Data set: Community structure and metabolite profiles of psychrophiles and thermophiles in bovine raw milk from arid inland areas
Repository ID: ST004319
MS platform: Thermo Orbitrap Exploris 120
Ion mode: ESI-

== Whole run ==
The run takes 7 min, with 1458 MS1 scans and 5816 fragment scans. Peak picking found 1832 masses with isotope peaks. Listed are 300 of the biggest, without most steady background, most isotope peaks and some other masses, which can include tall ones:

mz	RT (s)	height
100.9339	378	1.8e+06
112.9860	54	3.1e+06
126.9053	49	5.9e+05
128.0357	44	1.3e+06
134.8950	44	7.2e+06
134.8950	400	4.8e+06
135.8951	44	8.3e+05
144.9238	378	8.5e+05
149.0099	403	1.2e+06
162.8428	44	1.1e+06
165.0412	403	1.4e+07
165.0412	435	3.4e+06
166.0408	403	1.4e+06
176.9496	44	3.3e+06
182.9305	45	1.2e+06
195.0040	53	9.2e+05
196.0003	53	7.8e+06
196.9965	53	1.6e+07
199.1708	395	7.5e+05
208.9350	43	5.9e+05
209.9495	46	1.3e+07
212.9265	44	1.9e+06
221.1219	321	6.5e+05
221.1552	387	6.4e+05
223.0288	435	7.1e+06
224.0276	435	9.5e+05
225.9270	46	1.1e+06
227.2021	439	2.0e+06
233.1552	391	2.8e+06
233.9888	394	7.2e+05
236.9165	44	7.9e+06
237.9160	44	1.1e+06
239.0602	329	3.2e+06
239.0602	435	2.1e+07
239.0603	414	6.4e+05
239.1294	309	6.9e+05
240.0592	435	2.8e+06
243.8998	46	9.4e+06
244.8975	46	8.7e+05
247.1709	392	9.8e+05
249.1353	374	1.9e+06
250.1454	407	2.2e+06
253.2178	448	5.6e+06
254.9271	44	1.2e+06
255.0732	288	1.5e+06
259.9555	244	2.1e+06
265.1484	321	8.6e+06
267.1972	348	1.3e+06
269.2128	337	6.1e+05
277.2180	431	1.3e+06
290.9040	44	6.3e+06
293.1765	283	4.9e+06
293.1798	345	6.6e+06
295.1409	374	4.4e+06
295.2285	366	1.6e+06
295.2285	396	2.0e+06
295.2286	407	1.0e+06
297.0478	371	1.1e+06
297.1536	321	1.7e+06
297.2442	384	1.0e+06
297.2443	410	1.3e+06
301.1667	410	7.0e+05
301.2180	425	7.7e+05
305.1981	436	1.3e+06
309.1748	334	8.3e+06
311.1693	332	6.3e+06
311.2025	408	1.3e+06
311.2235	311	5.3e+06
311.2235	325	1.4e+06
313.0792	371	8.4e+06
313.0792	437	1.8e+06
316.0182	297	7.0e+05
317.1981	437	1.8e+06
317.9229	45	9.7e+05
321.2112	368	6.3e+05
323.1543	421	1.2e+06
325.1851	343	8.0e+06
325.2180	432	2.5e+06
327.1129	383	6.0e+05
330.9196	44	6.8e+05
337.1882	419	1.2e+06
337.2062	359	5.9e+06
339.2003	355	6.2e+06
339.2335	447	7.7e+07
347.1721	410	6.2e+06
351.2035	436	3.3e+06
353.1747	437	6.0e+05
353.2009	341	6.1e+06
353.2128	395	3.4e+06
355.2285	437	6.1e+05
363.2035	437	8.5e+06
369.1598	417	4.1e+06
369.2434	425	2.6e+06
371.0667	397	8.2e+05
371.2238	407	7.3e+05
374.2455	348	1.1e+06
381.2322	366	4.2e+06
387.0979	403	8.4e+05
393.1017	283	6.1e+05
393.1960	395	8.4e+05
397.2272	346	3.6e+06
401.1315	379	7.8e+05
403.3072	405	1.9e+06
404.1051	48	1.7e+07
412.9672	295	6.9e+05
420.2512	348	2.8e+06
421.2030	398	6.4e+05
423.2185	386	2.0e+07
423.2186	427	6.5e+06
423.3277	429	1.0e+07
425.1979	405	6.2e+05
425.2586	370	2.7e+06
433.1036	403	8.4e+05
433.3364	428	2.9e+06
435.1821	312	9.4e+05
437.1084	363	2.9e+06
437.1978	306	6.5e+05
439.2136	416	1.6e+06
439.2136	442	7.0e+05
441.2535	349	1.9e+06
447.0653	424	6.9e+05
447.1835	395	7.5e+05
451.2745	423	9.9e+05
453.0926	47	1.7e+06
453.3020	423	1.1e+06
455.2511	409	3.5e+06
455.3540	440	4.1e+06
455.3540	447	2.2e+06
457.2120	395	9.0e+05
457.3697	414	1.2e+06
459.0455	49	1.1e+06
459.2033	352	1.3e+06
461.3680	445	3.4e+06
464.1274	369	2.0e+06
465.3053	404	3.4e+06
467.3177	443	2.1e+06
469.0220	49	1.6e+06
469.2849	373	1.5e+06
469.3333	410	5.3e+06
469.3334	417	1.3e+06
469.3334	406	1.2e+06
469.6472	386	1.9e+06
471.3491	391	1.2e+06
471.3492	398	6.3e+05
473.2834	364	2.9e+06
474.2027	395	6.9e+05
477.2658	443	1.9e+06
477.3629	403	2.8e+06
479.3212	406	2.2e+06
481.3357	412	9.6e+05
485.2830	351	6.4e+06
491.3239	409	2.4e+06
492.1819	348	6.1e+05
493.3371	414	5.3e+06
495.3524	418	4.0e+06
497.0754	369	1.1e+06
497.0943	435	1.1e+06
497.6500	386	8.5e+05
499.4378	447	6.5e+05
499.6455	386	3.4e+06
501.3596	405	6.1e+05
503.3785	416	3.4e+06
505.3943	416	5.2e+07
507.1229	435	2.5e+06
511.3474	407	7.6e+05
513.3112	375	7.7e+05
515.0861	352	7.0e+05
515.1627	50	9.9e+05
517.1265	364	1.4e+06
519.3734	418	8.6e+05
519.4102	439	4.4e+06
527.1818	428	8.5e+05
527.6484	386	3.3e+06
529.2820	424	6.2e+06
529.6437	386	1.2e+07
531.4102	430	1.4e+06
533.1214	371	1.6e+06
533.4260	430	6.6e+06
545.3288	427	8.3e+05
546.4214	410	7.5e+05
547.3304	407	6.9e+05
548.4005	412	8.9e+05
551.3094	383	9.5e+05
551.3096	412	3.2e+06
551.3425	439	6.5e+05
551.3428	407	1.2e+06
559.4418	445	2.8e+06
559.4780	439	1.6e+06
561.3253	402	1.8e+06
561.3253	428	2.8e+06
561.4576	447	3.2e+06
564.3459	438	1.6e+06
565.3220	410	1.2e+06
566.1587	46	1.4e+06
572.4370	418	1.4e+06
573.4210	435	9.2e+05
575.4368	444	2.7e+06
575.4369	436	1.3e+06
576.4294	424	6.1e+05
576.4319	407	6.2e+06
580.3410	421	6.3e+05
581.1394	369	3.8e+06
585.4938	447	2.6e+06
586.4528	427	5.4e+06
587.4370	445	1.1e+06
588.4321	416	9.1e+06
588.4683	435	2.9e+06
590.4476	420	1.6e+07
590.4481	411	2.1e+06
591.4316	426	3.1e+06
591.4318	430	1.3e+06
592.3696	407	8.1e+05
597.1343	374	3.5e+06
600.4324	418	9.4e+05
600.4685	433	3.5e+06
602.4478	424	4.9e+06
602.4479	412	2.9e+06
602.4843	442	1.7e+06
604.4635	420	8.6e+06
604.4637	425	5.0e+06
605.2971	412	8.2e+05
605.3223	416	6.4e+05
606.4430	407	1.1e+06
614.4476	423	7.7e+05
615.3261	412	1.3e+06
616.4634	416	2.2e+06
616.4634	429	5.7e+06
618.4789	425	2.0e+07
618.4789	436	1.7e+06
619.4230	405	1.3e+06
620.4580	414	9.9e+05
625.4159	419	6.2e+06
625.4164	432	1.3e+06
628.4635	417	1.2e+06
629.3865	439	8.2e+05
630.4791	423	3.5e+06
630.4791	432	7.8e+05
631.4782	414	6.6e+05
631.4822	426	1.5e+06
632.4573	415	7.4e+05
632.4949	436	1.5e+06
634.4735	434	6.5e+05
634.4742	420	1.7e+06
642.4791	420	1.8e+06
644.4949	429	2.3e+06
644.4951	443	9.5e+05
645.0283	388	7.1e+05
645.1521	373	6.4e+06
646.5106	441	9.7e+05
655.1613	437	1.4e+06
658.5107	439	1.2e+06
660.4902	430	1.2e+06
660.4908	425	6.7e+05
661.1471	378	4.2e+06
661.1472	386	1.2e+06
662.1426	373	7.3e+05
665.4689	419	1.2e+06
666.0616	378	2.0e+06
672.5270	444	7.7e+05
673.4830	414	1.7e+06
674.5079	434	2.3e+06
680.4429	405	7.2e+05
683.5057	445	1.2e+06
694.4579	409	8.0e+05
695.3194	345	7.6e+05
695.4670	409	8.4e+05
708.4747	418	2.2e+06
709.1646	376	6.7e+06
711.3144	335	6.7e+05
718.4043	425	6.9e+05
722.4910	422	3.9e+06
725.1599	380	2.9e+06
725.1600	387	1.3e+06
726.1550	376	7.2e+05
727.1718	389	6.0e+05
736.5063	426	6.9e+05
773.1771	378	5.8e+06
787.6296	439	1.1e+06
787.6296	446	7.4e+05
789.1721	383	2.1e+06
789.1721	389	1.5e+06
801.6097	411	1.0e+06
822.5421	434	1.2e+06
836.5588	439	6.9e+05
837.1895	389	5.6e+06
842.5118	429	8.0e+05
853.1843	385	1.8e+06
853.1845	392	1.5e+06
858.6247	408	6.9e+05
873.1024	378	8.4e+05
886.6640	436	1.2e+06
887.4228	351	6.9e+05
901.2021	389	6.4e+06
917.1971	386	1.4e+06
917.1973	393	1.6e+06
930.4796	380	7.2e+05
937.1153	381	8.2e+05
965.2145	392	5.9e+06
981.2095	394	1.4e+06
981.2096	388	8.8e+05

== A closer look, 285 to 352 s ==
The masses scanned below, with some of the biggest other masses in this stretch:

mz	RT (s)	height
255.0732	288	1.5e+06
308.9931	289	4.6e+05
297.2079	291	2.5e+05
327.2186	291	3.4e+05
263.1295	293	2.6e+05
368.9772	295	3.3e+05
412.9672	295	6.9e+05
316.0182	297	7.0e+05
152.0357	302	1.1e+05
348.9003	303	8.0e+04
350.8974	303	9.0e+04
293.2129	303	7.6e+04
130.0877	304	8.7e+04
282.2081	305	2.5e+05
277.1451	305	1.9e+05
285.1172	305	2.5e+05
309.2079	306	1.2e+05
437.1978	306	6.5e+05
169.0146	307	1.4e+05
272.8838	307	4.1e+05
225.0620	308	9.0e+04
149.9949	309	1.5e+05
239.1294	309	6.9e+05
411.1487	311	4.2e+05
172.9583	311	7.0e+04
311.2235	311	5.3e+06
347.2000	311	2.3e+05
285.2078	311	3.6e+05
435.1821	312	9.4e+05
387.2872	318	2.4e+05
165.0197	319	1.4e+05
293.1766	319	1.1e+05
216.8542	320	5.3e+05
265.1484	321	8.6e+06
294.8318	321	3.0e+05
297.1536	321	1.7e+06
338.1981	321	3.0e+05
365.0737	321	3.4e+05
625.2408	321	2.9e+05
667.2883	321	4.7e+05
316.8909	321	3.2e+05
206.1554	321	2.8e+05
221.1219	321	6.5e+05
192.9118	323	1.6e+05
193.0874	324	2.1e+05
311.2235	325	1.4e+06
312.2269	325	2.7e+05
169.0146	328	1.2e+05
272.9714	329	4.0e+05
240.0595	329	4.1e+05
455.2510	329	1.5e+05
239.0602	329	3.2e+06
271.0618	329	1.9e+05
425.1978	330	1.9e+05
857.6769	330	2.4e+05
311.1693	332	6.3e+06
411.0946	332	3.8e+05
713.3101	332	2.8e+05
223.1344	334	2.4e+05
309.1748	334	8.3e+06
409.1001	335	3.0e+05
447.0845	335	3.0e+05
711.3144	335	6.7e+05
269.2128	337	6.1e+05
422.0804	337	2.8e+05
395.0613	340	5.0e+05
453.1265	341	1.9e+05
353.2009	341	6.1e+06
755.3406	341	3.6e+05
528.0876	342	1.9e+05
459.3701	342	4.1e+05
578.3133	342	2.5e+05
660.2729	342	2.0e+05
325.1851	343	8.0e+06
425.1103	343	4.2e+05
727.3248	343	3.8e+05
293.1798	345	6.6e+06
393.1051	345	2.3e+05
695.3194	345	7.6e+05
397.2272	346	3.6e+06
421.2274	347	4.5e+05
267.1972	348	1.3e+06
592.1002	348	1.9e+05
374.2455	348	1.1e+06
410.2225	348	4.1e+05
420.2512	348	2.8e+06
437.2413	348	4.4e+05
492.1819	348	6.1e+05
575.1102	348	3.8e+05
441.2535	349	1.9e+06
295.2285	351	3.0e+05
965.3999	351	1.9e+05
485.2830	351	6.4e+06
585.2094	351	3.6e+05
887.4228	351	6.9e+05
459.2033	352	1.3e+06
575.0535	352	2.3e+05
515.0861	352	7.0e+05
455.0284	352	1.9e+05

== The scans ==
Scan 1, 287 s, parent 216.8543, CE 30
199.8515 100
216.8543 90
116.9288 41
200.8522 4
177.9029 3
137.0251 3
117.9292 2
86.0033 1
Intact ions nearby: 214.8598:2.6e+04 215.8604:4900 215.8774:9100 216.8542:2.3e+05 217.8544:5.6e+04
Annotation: Likely inorganic or metal-containing ion.

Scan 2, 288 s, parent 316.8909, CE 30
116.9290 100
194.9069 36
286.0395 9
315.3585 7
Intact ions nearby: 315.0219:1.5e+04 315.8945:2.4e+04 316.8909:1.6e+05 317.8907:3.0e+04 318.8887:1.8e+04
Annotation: Likely inorganic or metal-containing ion.

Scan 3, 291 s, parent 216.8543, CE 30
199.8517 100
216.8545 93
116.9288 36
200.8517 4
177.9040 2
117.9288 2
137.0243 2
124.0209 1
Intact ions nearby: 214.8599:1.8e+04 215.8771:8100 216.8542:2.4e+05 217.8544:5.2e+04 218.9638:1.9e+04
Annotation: Likely inorganic or metal-containing ion.

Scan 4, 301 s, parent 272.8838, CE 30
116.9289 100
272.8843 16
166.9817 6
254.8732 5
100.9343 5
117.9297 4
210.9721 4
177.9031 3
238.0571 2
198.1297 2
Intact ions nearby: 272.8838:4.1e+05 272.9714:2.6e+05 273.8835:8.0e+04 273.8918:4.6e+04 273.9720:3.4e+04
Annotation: Likely inorganic or metal-containing ion.

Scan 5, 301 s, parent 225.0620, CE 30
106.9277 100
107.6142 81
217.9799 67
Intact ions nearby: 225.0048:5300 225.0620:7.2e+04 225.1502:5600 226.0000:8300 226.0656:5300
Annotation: The ion is C7H13O8-. This scan alone may not settle the call. Much of the strong signal is not assigned to this ion.

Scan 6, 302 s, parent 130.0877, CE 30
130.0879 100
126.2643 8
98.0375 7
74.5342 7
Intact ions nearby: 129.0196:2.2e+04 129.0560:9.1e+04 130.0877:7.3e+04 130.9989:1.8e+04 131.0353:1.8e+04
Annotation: The ion is C6H12NO2-. This scan alone may not settle the call.

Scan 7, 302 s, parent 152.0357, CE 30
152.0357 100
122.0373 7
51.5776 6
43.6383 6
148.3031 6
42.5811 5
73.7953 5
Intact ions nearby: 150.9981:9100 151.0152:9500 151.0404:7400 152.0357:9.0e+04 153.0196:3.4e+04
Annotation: The ion is C7H6NO3-. This scan alone may not settle the call.

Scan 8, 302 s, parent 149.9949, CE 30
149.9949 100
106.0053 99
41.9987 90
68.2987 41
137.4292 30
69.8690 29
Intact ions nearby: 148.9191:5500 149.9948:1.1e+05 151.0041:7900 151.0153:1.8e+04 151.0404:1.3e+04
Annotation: C5N3O3-; most likely C5HN3O3 as [M-H]-. No structure assigned.

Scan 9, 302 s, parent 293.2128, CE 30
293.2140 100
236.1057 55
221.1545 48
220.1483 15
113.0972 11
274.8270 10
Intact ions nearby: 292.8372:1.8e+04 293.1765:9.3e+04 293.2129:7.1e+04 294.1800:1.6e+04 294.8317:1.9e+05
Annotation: C18H29O3-; most likely C18H30O3 as [M-H]-. No structure assigned. The spectrum may be mixed.
Fragment ions:
  113.0972 = C7H13O-
  220.1483 = C14H20O2-•
  221.1545 = C14H21O2- (loss of C4H8O)
  293.2140 = C18H29O3- precursor

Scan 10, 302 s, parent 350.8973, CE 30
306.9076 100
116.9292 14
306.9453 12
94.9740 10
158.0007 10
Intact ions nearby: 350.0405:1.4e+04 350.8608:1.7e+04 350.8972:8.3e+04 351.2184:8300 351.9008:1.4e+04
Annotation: Tentative composition C13H5Cl4O3-. The selected precursor is its M+2 isotope peak.

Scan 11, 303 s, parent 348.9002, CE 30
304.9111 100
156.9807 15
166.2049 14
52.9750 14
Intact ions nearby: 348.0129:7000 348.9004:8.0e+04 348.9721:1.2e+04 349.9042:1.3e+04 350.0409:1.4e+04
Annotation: C13H5Cl4O3-; most likely C13H6Cl4O3 as [M-H]-. No structure assigned.
Fragment ions:
  304.9111 = C12H5Cl4O- (loss of CO2)
Structure candidates for C13H6Cl4O3 [M-H]-, most likely first:
  4,5-dichloro-2-(3,4-dichlorophenoxy)benzoic acid, O=C(O)c1cc(Cl)c(Cl)cc1Oc1ccc(Cl)c(Cl)c1, p=0.28
  not listed, p=0.72

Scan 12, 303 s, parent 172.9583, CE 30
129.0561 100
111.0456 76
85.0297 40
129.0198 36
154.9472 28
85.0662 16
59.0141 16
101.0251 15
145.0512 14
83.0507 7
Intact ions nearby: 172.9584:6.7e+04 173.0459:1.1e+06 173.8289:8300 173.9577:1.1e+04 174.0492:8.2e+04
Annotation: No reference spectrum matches. No confident formula. The spectrum may be mixed.

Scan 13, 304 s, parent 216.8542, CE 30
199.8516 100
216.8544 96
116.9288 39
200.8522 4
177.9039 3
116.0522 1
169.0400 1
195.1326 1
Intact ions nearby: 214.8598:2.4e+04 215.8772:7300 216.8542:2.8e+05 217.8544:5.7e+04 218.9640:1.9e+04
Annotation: Likely inorganic or metal-containing ion.

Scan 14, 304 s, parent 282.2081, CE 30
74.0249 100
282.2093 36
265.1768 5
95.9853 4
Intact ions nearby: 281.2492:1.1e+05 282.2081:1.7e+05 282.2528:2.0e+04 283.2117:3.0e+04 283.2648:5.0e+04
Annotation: A weak lead: FA 14:1 amide of glycine, C16H29NO3, [M-H]-.
Fragment ions:
  74.0249 = C2H4NO2-
  282.2093 = C16H28NO3- precursor

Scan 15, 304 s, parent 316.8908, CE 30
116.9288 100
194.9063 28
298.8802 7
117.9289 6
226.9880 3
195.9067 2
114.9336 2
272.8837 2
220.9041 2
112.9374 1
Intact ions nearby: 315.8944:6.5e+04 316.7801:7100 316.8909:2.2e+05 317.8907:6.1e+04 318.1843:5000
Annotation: Likely inorganic or metal-containing ion.

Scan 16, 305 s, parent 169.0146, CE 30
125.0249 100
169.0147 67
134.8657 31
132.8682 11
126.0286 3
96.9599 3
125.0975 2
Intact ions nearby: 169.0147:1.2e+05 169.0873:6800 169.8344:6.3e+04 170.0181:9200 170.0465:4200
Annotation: [M-H]- of C7H6O5; best candidate, uncertain: Gallic acid, O=C(O)c1cc(O)c(O)c(O)c1.
Fragment ions:
  125.0249 = C6H5O3- (loss of CO2)
  169.0147 = C7H5O5- precursor
Structure candidates for C7H6O5 [M-H]-, most likely first:
  Gallic acid, O=C(O)c1cc(O)c(O)c(O)c1, p=0.52
  Phloroglucinol carboxylic acid, O=C(O)c1c(O)cc(O)cc1O, p=0.08
  not listed, p=0.40

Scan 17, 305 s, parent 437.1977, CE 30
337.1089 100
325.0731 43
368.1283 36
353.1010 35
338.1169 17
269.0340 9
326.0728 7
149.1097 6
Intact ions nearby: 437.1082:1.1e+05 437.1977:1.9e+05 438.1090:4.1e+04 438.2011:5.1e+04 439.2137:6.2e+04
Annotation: C26H29O6-; most likely C26H30O6 as [M-H]-. No structure assigned.
Fragment ions:
  325.0731 = C18H13O6-
  337.1089 = C20H17O5-
  338.1169 = C20H18O5-•
  368.1283 = C21H20O6-•
Structure candidates for C26H30O6 [M-H]-, most likely first:
  COC1Oc2ccc(CC=C(C)C)c(O)c2C(=O)c2c(O)cc(C)c(OCC=C(C)C)c21, p=0.21
  not listed, p=0.79

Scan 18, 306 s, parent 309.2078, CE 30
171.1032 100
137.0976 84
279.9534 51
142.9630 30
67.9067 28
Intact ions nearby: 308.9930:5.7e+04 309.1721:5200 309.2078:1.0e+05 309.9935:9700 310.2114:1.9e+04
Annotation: The ion is C18H29O4-.
Fragment ions:
  137.0976 = C9H13O-
  171.1032 = C9H15O3-

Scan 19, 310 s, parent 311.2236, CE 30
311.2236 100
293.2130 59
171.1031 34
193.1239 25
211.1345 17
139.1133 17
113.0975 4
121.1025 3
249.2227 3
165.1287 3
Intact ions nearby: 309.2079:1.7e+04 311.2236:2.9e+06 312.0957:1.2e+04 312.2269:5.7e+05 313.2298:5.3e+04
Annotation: A weak lead: FA 18:2;O2, C18H32O4, [M-H]-.
Fragment ions:
  113.0975 = C7H13O-
  121.1025 = C9H13-
  139.1133 = C9H15O-
  165.1287 = C11H17O-
  171.1031 = C9H15O3-
  193.1239 = C12H17O2-
  211.1345 = C12H19O3-
  249.2227 = C17H29O- (loss of CH2O3)
  293.2130 = C18H29O3- (loss of H2O)
  311.2236 = C18H31O4- precursor

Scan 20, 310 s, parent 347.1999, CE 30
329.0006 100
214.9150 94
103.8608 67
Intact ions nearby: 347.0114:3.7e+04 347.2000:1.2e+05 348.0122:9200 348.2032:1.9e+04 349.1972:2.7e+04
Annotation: Appears at about the same time as scan 19, and together they fit one molecule, C18H32O4, as [M-H]- there and [M+Cl]- here. The ion is then C18H32ClO4-.

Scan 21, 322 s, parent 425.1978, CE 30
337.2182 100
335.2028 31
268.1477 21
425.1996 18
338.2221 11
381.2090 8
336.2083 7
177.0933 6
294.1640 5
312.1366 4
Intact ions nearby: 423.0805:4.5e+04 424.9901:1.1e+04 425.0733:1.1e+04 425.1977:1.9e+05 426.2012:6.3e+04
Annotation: C25H29O6-; most likely C25H30O6 as [M-H]-. No structure assigned.
Fragment ions:
  177.0933 = C11H13O2-
  268.1477 = C18H20O2-•
  335.2028 = C23H27O2- (loss of C2H2O4)
  337.2182 = C23H29O2- (loss of C2O4)
  381.2090 = C24H29O4- (loss of CO2)
  425.1996 = C25H29O6- precursor

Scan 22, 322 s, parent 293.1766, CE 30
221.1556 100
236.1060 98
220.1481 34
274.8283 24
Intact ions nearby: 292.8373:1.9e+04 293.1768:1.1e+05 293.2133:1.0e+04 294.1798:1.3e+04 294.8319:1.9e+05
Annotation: C17H25O4-; most likely C17H26O4 as [M-H]-. No structure assigned.
Fragment ions:
  220.1481 = C14H20O2-•
  221.1556 = C14H21O2- (loss of C3H4O2)
  236.1060 = C13H16O4-•
Structure candidates for C17H26O4 [M-H]-, most likely first:
  CC(C)(C)C1=CC(O)(CCC(=O)O)C=C(C(C)(C)C)C1=O, p=0.36
  CCOC(=O)C1=CC(O)(C(C)(C)C)C(=O)C(C(C)(C)C)=C1, p=0.04
  (3,5-ditert-butyl-4-hydroxyphenyl) 3-hydroxypropanoate, CC(C)(C)c1cc(OC(=O)CCO)cc(C(C)(C)C)c1O, p=0.04
  not listed, p=0.56

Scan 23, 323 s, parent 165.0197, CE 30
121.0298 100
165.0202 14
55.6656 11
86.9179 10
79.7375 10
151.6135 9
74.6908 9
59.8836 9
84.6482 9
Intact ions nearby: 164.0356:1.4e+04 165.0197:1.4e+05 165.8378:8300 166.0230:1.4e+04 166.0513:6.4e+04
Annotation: C8H5O4-; most likely C8H6O4 as [M-H]-. No structure assigned.
Fragment ions:
  121.0298 = C7H5O2- (loss of CO2)
  165.0202 = C8H5O4- precursor

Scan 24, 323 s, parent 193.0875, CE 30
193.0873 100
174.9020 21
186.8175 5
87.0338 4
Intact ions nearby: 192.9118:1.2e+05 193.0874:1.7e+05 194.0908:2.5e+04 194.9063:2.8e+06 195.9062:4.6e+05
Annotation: Tentative composition C11H13O3-.

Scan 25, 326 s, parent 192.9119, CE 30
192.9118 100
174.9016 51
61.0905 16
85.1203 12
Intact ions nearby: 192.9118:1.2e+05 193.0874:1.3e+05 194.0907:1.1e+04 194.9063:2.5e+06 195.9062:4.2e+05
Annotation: Likely inorganic or metal-containing ion. This scan alone may not settle the call. The spectrum may be mixed.

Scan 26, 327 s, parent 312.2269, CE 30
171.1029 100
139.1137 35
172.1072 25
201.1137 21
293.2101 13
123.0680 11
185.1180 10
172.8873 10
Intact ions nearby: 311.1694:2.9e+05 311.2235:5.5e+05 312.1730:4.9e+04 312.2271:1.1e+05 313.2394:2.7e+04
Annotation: The ion is C18H31O4-. The selected precursor is its M+1 isotope peak.

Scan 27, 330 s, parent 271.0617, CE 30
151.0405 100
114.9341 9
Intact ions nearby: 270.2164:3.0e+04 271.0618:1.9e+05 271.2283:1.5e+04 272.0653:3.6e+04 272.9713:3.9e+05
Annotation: C15H11O5-; most likely C15H12O5 as [M-H]-. No structure assigned.
Fragment ions:
  151.0405 = C8H7O3-
Structure candidates for C15H12O5 [M-H]-, most likely first:
  (4-methoxycarbonylphenyl) 4-hydroxybenzoate, COC(=O)c1ccc(OC(=O)c2ccc(O)cc2)cc1, p=0.11
  not listed, p=0.89

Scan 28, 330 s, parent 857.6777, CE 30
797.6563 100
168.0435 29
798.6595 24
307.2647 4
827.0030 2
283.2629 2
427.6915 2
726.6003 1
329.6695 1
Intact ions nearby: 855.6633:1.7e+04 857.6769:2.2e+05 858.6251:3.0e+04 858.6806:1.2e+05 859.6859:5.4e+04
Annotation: SM 42:2;O2, C47H93N2O6P, [M+HCOO]-; sphingomyelin by its class-specific fragments.
Fragment ions:
  168.0435 = C4H11NO4P-
  307.2647 = C20H35O2-
  797.6563 = C46H90N2O6P- (loss of C2H4O2)

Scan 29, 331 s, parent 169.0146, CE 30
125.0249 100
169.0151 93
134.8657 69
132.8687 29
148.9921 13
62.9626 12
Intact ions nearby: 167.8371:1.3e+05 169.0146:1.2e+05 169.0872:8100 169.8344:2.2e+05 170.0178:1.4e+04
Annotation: [M-H]- of C7H6O5; best candidate, uncertain: Gallic acid, O=C(O)c1cc(O)c(O)c(O)c1.

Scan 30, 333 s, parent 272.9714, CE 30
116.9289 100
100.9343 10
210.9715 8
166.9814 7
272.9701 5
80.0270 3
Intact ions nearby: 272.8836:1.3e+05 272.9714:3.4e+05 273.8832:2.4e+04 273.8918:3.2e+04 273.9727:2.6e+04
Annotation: Likely inorganic or metal-containing ion.

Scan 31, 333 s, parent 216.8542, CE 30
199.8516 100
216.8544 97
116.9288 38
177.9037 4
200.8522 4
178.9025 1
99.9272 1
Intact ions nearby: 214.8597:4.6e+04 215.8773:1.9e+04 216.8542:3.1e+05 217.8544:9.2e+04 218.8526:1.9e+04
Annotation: Likely inorganic or metal-containing ion.

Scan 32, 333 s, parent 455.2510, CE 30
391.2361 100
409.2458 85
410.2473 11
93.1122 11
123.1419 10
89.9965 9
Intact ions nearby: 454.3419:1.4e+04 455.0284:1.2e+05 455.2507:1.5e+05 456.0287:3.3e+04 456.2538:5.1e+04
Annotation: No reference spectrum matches. Ranked ion formulas (unconfirmed): C20H39O11- 0.84. If C20H39O11-: fragments: 409.2458 C19H37O9-, 391.2361 C19H35O8-. Losses from the precursor: CH2O2 to 409.2458, CH2O2 + H2O to 391.2361. The spectrum may be mixed.

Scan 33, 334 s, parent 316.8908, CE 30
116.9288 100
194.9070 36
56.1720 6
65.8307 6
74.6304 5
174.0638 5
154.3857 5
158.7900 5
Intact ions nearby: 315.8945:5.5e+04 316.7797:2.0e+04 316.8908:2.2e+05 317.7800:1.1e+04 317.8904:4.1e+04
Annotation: Likely inorganic or metal-containing ion. This scan alone may not settle the call.

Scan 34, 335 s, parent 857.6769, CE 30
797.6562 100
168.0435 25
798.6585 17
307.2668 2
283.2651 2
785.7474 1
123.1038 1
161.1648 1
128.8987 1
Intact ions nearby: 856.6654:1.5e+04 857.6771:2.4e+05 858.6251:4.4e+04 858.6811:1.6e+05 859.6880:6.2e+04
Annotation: Level 3: SM 42:2;O2 | C47H93N2O6P | [M+HCOO]-.
Fragment ions:
  168.0435 = C4H11NO4P-
  797.6562 = C46H90N2O6P- (loss of C2H4O2)

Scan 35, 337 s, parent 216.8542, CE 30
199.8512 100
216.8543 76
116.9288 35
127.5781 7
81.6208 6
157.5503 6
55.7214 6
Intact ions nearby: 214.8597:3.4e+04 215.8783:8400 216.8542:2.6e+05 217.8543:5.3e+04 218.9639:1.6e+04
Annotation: Likely inorganic or metal-containing ion.

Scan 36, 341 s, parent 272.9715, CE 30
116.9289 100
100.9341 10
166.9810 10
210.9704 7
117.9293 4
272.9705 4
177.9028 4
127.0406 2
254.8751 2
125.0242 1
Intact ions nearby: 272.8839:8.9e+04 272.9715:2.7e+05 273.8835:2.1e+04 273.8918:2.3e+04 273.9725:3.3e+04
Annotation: Likely inorganic or metal-containing ion.

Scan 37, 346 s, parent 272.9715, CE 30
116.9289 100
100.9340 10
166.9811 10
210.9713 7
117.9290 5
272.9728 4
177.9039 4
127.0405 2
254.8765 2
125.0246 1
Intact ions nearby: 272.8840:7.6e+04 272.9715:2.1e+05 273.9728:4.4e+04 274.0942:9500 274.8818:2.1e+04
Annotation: Likely inorganic or metal-containing ion.

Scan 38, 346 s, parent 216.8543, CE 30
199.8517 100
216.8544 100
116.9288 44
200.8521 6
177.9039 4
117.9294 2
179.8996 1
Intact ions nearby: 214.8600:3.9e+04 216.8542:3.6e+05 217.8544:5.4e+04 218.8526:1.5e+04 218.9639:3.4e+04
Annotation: Likely inorganic or metal-containing ion.

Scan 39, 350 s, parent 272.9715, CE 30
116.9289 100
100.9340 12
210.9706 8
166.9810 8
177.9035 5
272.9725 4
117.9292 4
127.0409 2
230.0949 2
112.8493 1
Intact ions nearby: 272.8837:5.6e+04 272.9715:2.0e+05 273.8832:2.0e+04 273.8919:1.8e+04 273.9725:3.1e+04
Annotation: Likely inorganic or metal-containing ion.

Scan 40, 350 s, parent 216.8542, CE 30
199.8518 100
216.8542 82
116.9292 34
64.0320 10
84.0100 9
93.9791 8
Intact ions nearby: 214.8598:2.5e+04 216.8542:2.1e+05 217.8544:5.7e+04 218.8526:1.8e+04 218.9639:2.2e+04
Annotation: Likely inorganic or metal-containing ion.

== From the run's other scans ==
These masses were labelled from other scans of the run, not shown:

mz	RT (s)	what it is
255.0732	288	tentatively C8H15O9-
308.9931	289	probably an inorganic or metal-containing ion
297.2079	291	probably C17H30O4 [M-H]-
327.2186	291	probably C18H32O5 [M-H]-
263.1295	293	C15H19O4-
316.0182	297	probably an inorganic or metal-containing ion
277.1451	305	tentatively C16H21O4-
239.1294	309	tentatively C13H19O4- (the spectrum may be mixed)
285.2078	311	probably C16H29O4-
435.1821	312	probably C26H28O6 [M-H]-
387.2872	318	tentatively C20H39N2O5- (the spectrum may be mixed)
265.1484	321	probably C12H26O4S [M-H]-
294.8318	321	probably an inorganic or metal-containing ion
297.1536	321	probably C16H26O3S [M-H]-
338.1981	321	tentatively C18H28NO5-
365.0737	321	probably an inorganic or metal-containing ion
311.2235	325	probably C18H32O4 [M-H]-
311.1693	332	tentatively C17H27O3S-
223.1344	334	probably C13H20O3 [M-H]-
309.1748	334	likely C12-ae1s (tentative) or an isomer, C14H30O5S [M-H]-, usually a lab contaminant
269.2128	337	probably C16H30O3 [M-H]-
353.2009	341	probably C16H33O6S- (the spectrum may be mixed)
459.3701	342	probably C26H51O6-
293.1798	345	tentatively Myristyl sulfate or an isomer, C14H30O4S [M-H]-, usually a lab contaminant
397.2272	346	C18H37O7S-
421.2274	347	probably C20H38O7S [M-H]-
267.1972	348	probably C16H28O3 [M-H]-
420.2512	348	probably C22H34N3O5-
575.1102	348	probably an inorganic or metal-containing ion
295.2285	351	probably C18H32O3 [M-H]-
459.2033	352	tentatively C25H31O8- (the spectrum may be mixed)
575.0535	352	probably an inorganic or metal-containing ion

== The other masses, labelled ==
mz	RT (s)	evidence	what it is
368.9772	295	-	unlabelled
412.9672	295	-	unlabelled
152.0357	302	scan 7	probably C7H6NO3-
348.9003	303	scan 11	probably C13H6Cl4O3 [M-H]-
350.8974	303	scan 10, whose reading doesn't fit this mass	unlabelled
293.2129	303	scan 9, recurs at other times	probably C18H30O3 [M-H]- (the spectrum may be mixed) (perhaps background, or a peak's tail)
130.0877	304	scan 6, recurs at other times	probably C6H12NO2- (perhaps background, or a peak's tail)
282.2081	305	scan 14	tentatively FA 14:1 amide of glycine, C16H29NO3 [M-H]-
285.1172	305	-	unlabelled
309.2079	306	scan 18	C18H29O4-
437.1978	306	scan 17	probably C26H30O6 [M-H]-
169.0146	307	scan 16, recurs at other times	tentatively Gallic acid, C7H6O5 [M-H]- (perhaps background, or a peak's tail)
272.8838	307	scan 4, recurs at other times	probably an inorganic or metal-containing ion (perhaps background, or a peak's tail)
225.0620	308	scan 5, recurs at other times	probably C7H13O8- (the spectrum may be mixed) (perhaps background, or a peak's tail)
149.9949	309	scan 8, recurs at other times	probably C5HN3O3 [M-H]- (perhaps background, or a peak's tail)
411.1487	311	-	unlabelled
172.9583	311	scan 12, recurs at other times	unlabelled (perhaps background, or a peak's tail)
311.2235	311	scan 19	tentatively FA 18:2;O2, C18H32O4 [M-H]-
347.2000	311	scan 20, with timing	probably [M+Cl]- of the molecule that gives 311.2235 (tentatively FA 18:2;O2)
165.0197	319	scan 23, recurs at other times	probably C8H6O4 [M-H]- (perhaps background, or a peak's tail)
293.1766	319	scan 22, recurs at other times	probably C17H26O4 [M-H]- (perhaps background, or a peak's tail)
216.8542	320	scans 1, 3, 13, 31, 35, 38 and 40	probably an inorganic or metal-containing ion
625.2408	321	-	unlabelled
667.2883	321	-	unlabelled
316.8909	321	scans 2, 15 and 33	probably an inorganic or metal-containing ion
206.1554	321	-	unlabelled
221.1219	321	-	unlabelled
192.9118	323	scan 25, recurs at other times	probably an inorganic or metal-containing ion (perhaps background, or a peak's tail)
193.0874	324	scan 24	tentatively C11H13O3-
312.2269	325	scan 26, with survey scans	probably an isotope peak of 311.2235
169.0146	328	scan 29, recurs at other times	tentatively Gallic acid, C7H6O5 [M-H]- (perhaps background, or a peak's tail)
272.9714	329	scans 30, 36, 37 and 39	probably an inorganic or metal-containing ion
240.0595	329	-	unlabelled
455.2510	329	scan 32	unlabelled
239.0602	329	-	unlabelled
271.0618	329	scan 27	probably C15H12O5 [M-H]-
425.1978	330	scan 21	probably C25H30O6 [M-H]-
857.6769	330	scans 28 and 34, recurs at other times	SM 42:2;O2, C47H93N2O6P [M+HCOO]- (perhaps background, or a peak's tail)
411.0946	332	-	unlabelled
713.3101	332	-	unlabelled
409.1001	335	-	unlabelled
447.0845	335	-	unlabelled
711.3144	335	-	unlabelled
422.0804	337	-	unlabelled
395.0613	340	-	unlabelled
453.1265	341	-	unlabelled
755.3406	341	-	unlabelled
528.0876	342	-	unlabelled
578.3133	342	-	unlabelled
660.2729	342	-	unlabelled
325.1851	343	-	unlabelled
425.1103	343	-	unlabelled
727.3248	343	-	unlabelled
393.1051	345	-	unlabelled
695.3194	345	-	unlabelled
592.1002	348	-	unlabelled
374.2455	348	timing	probably [M-H]- of the molecule that gives 420.2512 (C21H33N3O3)
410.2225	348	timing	probably [M+Cl]- of the molecule that gives 420.2512 (C21H33N3O3)
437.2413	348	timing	probably [M+NO3]- of the molecule that gives 420.2512 (C21H33N3O3)
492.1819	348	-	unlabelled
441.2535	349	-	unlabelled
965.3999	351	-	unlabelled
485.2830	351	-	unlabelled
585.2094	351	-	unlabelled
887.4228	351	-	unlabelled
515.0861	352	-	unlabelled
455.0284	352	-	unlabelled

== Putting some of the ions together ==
- At 311 s, 2 masses probably come from one molecule, tentatively FA 18:2;O2 (C18H32O4): 311.2235 [M-H]- and 347.2000 [M+Cl]-.
- At 348 s, 4 masses probably come from one molecule, C21H33N3O3: 420.2512 [M+HCOO]-, 374.2455 [M-H]-, 410.2225 [M+Cl]- and 437.2413 [M+NO3]-.